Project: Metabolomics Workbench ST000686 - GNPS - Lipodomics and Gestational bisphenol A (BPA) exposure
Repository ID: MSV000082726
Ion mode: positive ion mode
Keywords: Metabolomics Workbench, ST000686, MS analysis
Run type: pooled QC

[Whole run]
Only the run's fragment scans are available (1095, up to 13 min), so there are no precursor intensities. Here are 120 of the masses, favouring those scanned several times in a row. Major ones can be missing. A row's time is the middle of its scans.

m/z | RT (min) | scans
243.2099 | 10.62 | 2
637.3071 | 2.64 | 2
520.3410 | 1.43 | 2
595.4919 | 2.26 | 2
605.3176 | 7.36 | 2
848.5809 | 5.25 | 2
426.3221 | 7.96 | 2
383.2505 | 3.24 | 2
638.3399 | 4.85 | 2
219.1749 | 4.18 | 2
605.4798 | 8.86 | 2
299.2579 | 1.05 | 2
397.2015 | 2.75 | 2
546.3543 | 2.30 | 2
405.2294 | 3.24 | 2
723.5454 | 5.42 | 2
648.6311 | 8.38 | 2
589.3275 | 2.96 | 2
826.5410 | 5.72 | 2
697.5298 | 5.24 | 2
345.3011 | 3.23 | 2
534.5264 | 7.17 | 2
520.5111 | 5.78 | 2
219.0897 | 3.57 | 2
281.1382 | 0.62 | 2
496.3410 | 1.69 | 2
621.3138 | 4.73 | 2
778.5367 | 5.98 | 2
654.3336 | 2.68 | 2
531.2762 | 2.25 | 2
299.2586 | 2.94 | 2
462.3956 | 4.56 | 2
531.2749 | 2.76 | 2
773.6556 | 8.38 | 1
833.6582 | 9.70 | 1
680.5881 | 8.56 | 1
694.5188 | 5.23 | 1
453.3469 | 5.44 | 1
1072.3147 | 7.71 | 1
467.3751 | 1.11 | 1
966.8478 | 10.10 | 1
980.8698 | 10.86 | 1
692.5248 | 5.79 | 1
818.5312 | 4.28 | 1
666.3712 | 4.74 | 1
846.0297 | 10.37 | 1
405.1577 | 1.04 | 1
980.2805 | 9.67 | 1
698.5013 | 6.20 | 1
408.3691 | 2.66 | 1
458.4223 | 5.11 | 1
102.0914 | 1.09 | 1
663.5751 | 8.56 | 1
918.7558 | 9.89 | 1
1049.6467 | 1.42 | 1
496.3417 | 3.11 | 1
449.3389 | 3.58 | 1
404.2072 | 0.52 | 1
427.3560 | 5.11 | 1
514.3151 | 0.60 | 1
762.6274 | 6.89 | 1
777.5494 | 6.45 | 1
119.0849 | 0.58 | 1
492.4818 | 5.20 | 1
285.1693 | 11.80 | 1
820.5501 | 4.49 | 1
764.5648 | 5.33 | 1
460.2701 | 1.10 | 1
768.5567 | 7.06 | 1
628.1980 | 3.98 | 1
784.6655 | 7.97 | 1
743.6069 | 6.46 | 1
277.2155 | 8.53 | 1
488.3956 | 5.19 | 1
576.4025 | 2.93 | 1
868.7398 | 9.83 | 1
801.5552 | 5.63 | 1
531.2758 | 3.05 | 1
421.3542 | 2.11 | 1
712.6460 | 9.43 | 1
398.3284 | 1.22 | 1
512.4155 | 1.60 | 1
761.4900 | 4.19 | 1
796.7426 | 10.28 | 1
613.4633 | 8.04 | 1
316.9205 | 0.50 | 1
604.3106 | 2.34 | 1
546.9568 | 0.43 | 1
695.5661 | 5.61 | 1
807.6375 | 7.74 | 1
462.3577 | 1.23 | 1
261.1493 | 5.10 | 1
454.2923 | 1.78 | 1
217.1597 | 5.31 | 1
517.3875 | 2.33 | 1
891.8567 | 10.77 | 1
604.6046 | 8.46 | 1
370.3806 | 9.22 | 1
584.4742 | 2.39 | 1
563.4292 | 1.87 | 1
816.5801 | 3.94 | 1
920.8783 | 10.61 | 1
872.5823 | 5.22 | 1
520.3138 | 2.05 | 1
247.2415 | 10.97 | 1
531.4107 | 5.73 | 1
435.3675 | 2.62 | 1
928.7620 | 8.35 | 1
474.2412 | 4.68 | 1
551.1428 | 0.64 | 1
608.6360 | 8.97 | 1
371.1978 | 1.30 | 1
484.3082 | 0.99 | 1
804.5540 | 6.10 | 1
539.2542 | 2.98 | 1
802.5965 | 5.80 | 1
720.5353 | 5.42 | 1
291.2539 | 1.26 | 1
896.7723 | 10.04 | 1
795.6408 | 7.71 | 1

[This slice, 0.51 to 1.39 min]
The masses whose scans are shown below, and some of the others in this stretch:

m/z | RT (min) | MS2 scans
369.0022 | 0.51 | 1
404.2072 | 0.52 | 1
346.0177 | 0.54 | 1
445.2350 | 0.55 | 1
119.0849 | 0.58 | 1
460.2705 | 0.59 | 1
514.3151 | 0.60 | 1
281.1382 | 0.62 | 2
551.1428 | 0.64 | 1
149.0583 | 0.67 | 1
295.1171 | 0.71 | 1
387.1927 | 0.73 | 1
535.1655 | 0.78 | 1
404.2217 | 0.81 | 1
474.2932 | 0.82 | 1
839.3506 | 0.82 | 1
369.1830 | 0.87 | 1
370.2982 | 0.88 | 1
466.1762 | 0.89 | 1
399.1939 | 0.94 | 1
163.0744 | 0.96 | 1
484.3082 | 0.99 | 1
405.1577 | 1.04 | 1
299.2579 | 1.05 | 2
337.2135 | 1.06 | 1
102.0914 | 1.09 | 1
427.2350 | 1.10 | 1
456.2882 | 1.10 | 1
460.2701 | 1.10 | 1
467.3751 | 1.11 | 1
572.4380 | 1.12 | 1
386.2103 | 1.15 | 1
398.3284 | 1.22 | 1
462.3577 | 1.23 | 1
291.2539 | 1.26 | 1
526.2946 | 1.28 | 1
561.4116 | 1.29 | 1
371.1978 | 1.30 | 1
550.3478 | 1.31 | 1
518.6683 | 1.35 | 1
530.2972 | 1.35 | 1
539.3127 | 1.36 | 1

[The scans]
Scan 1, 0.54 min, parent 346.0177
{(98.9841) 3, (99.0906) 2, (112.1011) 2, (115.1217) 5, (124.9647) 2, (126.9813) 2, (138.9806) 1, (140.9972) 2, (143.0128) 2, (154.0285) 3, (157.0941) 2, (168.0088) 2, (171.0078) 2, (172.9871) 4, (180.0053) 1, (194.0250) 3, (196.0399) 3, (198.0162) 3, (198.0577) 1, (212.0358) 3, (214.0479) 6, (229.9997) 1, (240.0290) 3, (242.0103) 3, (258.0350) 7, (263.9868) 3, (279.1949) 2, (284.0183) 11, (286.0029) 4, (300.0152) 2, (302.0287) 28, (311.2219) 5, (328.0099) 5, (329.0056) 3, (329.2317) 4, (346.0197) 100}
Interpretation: Likely metal adduct ion. (p = 0.65)

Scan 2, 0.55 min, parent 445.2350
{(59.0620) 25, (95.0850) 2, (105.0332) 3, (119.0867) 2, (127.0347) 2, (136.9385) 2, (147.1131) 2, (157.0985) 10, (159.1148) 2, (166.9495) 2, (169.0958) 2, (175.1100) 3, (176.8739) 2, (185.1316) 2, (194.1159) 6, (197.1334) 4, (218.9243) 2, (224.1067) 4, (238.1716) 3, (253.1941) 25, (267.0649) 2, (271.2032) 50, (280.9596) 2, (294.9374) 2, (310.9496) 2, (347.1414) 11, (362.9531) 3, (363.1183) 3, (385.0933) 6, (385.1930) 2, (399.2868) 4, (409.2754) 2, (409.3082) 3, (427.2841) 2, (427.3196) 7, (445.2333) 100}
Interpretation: Composition C24H33N2O6+; not identified further. Another ion of the same compound would help confirm this.

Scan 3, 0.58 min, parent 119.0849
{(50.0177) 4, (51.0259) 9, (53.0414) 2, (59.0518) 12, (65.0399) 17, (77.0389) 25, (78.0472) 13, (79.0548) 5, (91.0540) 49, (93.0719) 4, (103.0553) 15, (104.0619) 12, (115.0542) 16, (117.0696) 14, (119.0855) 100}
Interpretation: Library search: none. No formula scored well. Mass differences fit C2H4 to 91.0540. By mass alone: 117.0696 C9H9+, 91.0540 C7H7+, 79.0548 C6H7+, 77.0389 C6H5+. Often a marker: 91.0540 (benzyl or tropylium); isomers are possible.

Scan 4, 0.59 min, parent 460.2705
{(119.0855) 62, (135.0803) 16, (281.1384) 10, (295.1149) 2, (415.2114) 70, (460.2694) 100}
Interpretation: Ion formula probably C26H38NO6+. (p = 0.59).
Fragment ions: 119.0855 C9H11+ | 135.0803 C9H11O+ | 281.1384 C15H21O5+ | 415.2114 C24H31O6+ | 460.2694 C26H38NO6+ precursor

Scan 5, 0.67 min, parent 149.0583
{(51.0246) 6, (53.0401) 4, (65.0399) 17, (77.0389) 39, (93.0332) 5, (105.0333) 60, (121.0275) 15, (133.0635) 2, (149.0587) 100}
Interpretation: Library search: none. No formula scored well. Mass differences fit C2H4 to 121.0275. By mass alone: 77.0389 C6H5+.

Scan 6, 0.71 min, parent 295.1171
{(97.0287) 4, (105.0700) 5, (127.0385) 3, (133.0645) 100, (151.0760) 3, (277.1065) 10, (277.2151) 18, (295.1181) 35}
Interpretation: Ion formula probably C15H19O6+. This scan alone may not settle the call. (p = 0.87).
Fragment ions: 105.0700 C8H9+ | 133.0645 C9H9O+ | 277.1065 C15H17O5+ | 295.1181 C15H19O6+ precursor

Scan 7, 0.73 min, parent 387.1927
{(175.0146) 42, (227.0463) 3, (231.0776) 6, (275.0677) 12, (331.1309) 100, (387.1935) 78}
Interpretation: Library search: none. Ranked ion formulas (unconfirmed): C19H32O6P+ 0.10.

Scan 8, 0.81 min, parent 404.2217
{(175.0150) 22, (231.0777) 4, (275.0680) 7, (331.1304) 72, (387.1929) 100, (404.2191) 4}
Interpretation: Likely metal adduct ion. (p = 0.57)

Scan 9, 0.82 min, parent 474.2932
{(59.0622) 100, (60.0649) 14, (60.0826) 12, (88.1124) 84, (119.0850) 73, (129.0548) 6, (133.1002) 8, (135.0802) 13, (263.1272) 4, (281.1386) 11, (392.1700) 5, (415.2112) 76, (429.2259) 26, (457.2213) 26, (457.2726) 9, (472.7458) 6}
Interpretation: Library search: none. No formula scored well. By mass alone: 133.1002 C10H13+, 129.0548 C6H9O3+, 119.0850 C9H11+, 88.1124 C5H14N+.

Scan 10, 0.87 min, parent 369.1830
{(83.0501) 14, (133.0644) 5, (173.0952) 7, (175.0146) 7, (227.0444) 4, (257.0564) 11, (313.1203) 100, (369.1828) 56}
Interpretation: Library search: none. Ranked ion formulas (unconfirmed): C19H30O5P+ 0.62. Top candidate: [M+H]+ of C19H29O5P. Under C19H30O5P+: assigned ions: 313.1203 C15H22O5P+, 257.0564 C11H14O5P+, 175.0146 C6H8O4P+, 173.0952 C12H13O+, 133.0644 C9H9O+. Mass differences fit C4H8 to 313.1203.

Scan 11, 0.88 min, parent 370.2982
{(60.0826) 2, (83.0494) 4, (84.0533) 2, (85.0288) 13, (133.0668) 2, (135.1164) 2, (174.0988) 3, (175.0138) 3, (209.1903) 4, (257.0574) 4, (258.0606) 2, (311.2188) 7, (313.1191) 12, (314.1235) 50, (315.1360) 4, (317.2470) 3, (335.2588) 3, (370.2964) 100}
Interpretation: Composition C21H40NO4+; not identified further.

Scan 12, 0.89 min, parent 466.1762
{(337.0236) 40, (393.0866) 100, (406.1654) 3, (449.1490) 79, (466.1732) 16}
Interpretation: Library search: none. Ranked ion formulas (unconfirmed): C28H24N3O4+ 0.59; C24H30NNaO5P+ 0.09. Under C28H24N3O4+: assigned ions: 449.1490 C28H21N2O4+, 393.0866 C24H13N2O4+. Mass differences fit NH3 to 449.1490.

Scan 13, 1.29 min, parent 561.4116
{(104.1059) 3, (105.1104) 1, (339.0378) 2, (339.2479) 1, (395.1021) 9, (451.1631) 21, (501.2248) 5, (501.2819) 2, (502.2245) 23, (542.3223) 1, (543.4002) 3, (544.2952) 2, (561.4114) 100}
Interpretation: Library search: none. No formula scored well. Mass differences fit H2O to 543.4002. By mass alone: 104.1059 C5H14NO+.

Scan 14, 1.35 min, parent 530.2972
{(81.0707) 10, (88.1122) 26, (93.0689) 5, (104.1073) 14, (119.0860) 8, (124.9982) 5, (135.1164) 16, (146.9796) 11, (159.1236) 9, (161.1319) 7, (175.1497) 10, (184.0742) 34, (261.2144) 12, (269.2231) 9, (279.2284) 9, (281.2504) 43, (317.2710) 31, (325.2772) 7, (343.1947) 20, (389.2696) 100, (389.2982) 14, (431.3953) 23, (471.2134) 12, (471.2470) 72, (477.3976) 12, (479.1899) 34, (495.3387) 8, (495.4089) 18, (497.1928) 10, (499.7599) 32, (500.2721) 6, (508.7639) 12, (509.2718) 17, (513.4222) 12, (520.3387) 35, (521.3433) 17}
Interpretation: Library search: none. No formula scored well. By mass alone: 161.1319 C12H17+, 159.1236 C6H15N4O+, 135.1164 C10H15+, 119.0860 C9H11+, 104.1073 C5H14NO+, 93.0689 C7H9+, 88.1122 C5H14N+, 81.0707 C6H9+.

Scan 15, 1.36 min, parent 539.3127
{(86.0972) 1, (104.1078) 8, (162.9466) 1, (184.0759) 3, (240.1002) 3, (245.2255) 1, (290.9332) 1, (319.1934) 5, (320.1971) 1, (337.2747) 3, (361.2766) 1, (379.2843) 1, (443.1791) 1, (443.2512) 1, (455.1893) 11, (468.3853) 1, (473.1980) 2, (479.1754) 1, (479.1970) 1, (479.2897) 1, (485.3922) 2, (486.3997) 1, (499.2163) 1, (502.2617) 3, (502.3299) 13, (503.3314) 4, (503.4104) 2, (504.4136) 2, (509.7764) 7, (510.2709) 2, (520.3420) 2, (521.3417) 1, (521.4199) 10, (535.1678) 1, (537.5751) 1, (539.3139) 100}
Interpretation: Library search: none. No formula scored well. By mass alone: 104.1078 C5H14NO+, 86.0972 C5H12N+. Often a marker: 104.1078 (choline); isomers are possible.

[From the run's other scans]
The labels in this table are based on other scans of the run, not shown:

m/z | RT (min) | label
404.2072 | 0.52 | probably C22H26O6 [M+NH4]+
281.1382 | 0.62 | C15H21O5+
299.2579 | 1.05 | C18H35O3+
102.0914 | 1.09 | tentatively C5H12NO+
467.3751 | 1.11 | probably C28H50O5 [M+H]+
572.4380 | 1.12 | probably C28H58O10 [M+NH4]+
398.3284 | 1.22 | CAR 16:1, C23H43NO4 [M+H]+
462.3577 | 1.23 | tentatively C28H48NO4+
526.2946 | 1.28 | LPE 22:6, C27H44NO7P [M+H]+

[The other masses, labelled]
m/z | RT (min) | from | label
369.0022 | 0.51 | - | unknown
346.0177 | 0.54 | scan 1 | probably a metal adduct ion
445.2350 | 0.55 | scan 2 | probably C24H33N2O6+
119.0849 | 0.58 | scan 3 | unknown
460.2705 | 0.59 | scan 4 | tentatively C26H38NO6+
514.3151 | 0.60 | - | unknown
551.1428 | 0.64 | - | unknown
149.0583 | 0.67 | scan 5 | unknown
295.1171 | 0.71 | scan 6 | tentatively C15H19O6+
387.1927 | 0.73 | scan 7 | unknown
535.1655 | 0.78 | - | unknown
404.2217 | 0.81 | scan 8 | probably a metal adduct ion
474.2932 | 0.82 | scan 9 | unknown
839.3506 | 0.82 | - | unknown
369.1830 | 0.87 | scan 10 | unknown
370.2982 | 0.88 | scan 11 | probably C21H40NO4+
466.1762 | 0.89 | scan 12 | unknown
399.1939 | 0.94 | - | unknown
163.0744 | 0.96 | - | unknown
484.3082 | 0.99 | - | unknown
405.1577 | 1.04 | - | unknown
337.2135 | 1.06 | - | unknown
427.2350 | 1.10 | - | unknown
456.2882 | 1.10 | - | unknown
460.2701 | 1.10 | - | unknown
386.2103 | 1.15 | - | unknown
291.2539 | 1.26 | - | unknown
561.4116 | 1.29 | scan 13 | unknown
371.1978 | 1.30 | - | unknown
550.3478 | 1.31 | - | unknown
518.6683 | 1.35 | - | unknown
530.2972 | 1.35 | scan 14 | unknown
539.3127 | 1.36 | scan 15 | unknown